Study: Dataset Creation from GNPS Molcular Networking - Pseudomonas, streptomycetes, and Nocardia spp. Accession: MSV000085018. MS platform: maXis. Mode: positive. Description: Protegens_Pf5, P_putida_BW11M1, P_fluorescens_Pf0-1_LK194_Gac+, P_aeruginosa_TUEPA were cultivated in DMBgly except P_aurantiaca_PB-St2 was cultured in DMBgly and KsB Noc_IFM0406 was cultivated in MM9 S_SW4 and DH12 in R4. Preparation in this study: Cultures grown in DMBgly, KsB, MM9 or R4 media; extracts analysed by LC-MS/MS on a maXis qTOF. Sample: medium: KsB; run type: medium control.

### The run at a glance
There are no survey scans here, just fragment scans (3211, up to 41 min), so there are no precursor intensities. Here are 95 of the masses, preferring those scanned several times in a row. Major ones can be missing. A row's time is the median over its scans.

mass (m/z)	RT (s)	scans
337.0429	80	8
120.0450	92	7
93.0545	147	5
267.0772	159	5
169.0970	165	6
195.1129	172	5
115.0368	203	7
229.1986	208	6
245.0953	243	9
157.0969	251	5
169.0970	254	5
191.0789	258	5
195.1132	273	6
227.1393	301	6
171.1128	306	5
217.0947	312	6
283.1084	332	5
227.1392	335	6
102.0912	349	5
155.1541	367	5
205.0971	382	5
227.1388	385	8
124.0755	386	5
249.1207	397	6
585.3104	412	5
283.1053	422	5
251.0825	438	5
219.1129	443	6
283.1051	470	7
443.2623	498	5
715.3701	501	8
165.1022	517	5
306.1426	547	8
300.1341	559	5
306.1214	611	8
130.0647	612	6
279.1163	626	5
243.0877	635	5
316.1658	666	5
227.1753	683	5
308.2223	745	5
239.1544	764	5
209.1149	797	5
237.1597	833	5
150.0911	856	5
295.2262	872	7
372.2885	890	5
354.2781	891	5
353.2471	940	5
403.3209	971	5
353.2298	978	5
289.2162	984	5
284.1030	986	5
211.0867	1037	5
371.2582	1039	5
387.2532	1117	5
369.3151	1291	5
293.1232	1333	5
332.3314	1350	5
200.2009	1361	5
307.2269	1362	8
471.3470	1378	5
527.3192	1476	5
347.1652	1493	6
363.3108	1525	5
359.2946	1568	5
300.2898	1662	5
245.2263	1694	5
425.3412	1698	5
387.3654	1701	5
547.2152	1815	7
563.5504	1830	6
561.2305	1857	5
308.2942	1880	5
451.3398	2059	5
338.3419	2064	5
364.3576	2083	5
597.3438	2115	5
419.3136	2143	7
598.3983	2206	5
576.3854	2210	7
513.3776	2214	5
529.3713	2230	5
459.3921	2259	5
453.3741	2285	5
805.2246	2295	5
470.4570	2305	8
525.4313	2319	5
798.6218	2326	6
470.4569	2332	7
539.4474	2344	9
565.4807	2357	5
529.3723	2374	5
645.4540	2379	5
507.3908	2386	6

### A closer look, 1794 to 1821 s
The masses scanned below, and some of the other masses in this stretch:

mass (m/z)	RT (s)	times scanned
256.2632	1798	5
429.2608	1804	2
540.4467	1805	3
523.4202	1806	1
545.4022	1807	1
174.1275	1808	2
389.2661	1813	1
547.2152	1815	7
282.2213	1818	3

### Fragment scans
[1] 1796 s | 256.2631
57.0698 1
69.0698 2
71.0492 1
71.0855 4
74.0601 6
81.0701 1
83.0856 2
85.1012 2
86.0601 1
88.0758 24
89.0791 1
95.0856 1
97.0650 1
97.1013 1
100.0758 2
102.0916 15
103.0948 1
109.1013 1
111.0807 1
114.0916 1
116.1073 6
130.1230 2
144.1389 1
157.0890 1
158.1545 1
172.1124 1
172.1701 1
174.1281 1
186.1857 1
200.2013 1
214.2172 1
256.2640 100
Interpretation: [M+H]+, C16H33NO, CCCCCCCCCCCCCCCC(N)=O, Palmitamide [level 2] Chain, branch and double-bond positions are not determined.
Peaks:
256.2640 = C16H34NO+ precursor
186.1857 = C11H24NO+
172.1701 = C10H22NO+
158.1545 = C9H20NO+
144.1389 = C8H18NO+
130.1230 = C7H16NO+
116.1073 = C6H14NO+
102.0916 = C5H12NO+
100.0758 = C5H10NO+
97.1013 = C7H13+
88.0758 = C4H10NO+
86.0601 = C4H8NO+
85.1012 = C6H13+
83.0856 = C6H11+
81.0701 = C6H9+
74.0601 = C3H8NO+
71.0855 = C5H11+
71.0492 = C4H7O+
69.0698 = C5H9+
57.0698 = C4H9+

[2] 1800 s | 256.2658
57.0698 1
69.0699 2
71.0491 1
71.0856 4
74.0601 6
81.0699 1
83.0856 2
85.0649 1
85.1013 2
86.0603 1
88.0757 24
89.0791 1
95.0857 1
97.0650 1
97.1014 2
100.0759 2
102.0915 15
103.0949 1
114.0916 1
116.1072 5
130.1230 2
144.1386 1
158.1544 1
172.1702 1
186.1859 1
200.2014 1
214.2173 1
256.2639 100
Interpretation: By mass alone: 130.1230 C7H16NO+. No formula scored well. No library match.

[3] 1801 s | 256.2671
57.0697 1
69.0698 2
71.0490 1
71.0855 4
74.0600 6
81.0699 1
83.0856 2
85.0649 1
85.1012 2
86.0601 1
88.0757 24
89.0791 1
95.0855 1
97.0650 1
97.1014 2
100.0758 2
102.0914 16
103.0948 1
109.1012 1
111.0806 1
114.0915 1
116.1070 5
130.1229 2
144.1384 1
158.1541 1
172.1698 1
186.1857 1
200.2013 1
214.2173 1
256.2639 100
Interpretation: No formula scored well. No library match.

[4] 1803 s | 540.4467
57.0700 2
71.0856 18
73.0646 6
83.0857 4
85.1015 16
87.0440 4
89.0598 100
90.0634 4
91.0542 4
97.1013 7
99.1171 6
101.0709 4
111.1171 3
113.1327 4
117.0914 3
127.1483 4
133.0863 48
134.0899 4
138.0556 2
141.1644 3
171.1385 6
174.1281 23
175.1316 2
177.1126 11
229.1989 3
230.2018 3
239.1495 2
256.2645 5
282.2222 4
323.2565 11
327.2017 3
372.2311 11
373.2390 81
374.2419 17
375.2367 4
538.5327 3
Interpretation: Tentative composition C28H62NO8+. Confidence 0.85.
Peaks:
256.2645 = C16H34NO+
174.1281 = C12H16N+
171.1385 = C10H19O2+
127.1483 = C9H19+
99.1171 = C7H15+
97.1013 = C7H13+
91.0542 = C7H7+
85.1015 = C6H13+
73.0646 = C4H9O+
71.0856 = C5H11+

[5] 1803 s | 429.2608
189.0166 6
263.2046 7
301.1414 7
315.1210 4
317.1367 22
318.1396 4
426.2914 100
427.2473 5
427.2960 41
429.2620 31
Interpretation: Likely formula C24H38O5 ([M+Na]+, ion C24H38NaO5+). Some main peaks are unassigned, so the spectrum may be mixed.

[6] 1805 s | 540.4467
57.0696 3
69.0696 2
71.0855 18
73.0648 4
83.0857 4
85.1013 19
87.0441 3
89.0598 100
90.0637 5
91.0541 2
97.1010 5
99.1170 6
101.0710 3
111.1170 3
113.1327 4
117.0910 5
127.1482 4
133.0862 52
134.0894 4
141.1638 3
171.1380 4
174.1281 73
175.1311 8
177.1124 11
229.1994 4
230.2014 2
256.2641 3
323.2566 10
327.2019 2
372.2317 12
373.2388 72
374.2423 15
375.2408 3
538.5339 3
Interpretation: Tentative composition C28H62NO8+. Confidence 0.85. Likely class: Organooxygen compounds.
Peaks:
174.1281 = C12H16N+
171.1380 = C10H19O2+
127.1482 = C9H19+
117.0910 = C6H13O2+
113.1327 = C8H17+
99.1170 = C7H15+
97.1010 = C7H13+
85.1013 = C6H13+
73.0648 = C4H9O+
71.0855 = C5H11+

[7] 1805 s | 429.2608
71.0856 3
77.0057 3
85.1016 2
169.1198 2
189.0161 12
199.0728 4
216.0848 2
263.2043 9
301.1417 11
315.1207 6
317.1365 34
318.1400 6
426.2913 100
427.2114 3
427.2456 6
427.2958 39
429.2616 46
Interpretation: Likely formula C24H38O5 ([M+Na]+, ion C24H38NaO5+). Some main peaks are unassigned, so the spectrum may be mixed.

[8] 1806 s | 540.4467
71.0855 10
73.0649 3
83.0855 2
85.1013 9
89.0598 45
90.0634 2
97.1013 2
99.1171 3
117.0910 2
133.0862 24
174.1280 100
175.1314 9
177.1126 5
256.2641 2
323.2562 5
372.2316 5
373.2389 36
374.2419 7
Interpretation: Tentative composition C28H62NO8+. Confidence 0.85.
Peaks:
174.1280 = C12H16N+
85.1013 = C6H13+
71.0855 = C5H11+

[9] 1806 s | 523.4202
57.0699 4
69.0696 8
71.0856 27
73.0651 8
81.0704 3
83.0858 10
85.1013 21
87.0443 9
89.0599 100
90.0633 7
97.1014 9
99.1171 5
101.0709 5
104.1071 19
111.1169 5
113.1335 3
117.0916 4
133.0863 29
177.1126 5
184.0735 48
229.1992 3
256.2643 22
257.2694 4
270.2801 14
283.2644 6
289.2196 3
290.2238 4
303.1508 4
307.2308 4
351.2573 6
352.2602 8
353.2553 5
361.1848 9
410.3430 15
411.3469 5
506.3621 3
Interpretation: By mass alone: 133.0863 C6H13O3+, 104.1071 C5H14NO+, 101.0709 C4H9N2O+, 97.1014 C7H13+, 89.0599 C4H9O2+, 87.0443 C4H7O2+, 85.1013 C6H13+, 83.0858 C6H11+, 73.0651 C4H9O+, 71.0856 C5H11+, 69.0696 C5H9+. No formula scored well. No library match.

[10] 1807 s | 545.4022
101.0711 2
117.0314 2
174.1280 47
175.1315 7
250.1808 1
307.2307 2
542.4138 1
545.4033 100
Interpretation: Tentative composition C28H58NaO8+. Another ion of the same compound would help confirm this.

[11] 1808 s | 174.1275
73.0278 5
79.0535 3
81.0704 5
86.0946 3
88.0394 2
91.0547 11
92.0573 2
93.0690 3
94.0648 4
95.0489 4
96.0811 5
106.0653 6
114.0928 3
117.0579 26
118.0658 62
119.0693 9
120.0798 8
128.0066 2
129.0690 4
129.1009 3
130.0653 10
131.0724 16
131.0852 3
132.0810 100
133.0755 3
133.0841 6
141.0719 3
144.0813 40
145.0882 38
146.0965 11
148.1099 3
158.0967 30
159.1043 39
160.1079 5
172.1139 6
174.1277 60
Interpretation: Likely 2,2,4-Trimethyl-1,2-dihydroquinoline, CC1=CC(C)(C)Nc2ccccc21 (C12H15N, [M+H]+). Confidence 0.84.
Candidates for C12H15N [M+H]+, with the chance of each:
2,2,4-Trimethyl-1,2-dihydroquinoline, CC1=CC(C)(C)Nc2ccccc21, p=0.84
not listed, p=0.16
Peaks:
174.1277 = C12H16N+ precursor
159.1043 = C11H13N+•
158.0967 = C11H12N+
146.0965 = C10H12N+
145.0882 = C10H11N+•
144.0813 = C10H10N+
132.0810 = C9H10N+
131.0724 = C9H9N+•
130.0653 = C9H8N+
118.0658 = C8H8N+
117.0579 = C8H7N+•
106.0653 = C7H8N+
96.0811 = C6H10N+
94.0648 = C6H8N+
91.0547 = C7H7+
81.0704 = C6H9+

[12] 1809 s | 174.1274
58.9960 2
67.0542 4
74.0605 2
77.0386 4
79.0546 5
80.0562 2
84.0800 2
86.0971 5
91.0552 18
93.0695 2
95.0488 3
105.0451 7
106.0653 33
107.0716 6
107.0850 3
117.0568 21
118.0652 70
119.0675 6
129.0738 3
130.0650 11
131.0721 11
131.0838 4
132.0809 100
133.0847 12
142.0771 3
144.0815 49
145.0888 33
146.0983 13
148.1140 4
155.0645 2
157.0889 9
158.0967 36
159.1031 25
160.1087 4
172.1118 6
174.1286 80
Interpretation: Ion formula C12H16N+; adduct and structure open. Confidence 1.00.
Peaks:
174.1286 = C12H16N+ precursor
158.0967 = C11H12N+
145.0888 = C10H11N+•
144.0815 = C10H10N+
132.0809 = C9H10N+
130.0650 = C9H8N+
118.0652 = C8H8N+
117.0568 = C8H7N+•
106.0653 = C7H8N+
91.0552 = C7H7+
86.0971 = C5H12N+
79.0546 = C6H7+

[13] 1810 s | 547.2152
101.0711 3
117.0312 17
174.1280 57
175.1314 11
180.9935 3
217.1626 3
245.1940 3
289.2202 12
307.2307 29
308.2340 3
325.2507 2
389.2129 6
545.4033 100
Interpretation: Ion formula C27H40NaO6S2+; adduct and structure open. This scan alone may not settle the call. Some main peaks are unassigned, so the spectrum may be mixed.

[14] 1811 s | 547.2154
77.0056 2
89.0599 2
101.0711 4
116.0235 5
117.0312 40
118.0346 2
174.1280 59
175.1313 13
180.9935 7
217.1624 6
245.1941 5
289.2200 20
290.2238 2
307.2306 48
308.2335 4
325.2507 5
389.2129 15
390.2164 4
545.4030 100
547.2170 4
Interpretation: Tentative composition C27H40NaO6S2+. This scan alone may not settle the call.

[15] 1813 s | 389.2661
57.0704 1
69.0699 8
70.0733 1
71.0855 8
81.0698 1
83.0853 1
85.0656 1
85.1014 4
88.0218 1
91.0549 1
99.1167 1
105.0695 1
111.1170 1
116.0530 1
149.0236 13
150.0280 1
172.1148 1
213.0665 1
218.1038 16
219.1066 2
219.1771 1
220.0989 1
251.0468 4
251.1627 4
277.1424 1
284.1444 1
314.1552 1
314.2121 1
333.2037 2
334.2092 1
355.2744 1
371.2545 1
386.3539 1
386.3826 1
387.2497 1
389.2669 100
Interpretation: Tentative composition C22H38NaO4+.

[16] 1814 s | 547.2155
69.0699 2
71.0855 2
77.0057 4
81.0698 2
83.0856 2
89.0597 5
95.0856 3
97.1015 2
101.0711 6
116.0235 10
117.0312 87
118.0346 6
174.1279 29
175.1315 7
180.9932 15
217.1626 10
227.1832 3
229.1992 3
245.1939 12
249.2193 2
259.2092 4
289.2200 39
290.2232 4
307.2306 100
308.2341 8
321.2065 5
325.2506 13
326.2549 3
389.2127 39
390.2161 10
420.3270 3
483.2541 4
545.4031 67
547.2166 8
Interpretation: Likely formula C27H40O6S2 ([M+Na]+, ion C27H40NaO6S2+). This scan alone may not settle the call. Confidence 0.86.
Candidates for C27H40O6S2 [M+Na]+, with the chance of each:
diphenyl pentadecane-1,1-disulfonate, CCCCCCCCCCCCCCC(S(=O)(=O)Oc1ccccc1)S(=O)(=O)Oc1ccccc1, p=0.39
not listed, p=0.61
Peaks:
547.2166 = C27H40NaO6S2+ precursor
325.2506 = C21H34NaO+
321.2065 = C19H29O4+
307.2306 = C16H35O3S+
289.2200 = C16H33O2S+
245.1939 = C14H29OS+
217.1626 = C12H25OS+
180.9932 = C6H6NaO3S+
117.0312 = C6H6NaO+
116.0235 = C6H5NaO+•
77.0057 = C2H5OS+

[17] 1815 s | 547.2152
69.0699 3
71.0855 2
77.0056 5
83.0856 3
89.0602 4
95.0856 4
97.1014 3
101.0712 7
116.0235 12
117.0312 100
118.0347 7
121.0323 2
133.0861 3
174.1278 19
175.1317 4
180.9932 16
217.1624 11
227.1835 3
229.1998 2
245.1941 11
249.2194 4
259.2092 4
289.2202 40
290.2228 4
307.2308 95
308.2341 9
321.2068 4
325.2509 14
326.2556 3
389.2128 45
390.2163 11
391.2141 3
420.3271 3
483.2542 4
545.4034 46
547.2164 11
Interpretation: Likely formula C27H40O6S2 ([M+Na]+, ion C27H40NaO6S2+). This scan alone may not settle the call. Confidence 0.80.
Candidates for C27H40O6S2 [M+Na]+, with the chance of each:
diphenyl pentadecane-1,1-disulfonate, CCCCCCCCCCCCCCC(S(=O)(=O)Oc1ccccc1)S(=O)(=O)Oc1ccccc1, p=0.35
not listed, p=0.65
Peaks:
547.2164 = C27H40NaO6S2+ precursor
325.2509 = C21H34NaO+
307.2308 = C16H35O3S+
289.2202 = C16H33O2S+
249.2194 = C15H30NaO+
245.1941 = C14H29OS+
217.1624 = C12H25OS+
180.9932 = C6H6NaO3S+
117.0312 = C6H6NaO+
116.0235 = C6H5NaO+•
77.0056 = C2H5OS+

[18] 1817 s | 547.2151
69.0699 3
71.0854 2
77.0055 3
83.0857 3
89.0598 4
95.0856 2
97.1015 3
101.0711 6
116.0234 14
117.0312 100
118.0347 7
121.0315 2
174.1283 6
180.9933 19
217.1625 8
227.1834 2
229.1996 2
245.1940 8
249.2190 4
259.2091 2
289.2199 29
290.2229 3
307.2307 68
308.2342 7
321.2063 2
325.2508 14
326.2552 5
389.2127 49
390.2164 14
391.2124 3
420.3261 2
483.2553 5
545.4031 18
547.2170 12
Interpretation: Likely formula C27H40O6S2 ([M+Na]+, ion C27H40NaO6S2+). This scan alone may not settle the call. Confidence 0.89.
Candidates for C27H40O6S2 [M+Na]+, with the chance of each:
diphenyl pentadecane-1,1-disulfonate, CCCCCCCCCCCCCCC(S(=O)(=O)Oc1ccccc1)S(=O)(=O)Oc1ccccc1, p=0.39
not listed, p=0.61
Peaks:
547.2170 = C27H40NaO6S2+ precursor
483.2553 = C27H40NaO4S+
325.2508 = C21H34NaO+
307.2307 = C16H35O3S+
289.2199 = C16H33O2S+
249.2190 = C15H30NaO+
245.1940 = C14H29OS+
217.1625 = C12H25OS+
180.9933 = C6H6NaO3S+
117.0312 = C6H6NaO+
116.0234 = C6H5NaO+•

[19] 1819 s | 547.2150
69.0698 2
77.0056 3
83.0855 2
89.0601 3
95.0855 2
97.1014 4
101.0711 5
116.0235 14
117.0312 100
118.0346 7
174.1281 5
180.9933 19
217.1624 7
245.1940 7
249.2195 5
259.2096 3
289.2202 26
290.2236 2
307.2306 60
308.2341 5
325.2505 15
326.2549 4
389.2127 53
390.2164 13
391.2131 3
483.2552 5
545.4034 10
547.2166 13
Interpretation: Likely formula C27H40O6S2 ([M+Na]+, ion C27H40NaO6S2+). This scan alone may not settle the call. Confidence 0.90.
Candidates for C27H40O6S2 [M+Na]+, with the chance of each:
diphenyl pentadecane-1,1-disulfonate, CCCCCCCCCCCCCCC(S(=O)(=O)Oc1ccccc1)S(=O)(=O)Oc1ccccc1, p=0.44
not listed, p=0.56
Peaks:
547.2166 = C27H40NaO6S2+ precursor
483.2552 = C27H40NaO4S+
325.2505 = C21H34NaO+
307.2306 = C16H35O3S+
289.2202 = C16H33O2S+
249.2195 = C15H30NaO+
245.1940 = C14H29OS+
217.1624 = C12H25OS+
180.9933 = C6H6NaO3S+
117.0312 = C6H6NaO+
116.0235 = C6H5NaO+•

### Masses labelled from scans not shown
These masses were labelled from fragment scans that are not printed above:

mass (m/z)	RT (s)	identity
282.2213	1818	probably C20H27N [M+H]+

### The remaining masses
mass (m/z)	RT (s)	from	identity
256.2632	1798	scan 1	putatively Palmitamide or an isomer, C16H33NO [M+H]+, usually a lab contaminant
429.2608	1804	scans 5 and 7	probably C24H38O5 [M+Na]+ (the spectrum may be mixed)
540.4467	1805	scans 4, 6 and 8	tentatively C28H62NO8+
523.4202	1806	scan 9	unknown
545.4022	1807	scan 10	tentatively C28H58NaO8+
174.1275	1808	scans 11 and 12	likely 2,2,4-Trimethyl-1,2-dihydroquinoline, C12H15N [M+H]+, usually a lab contaminant
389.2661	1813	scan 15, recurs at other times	tentatively C22H38NaO4+ (perhaps background, or a peak's tail)
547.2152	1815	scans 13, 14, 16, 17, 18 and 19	probably C27H40O6S2 [M+Na]+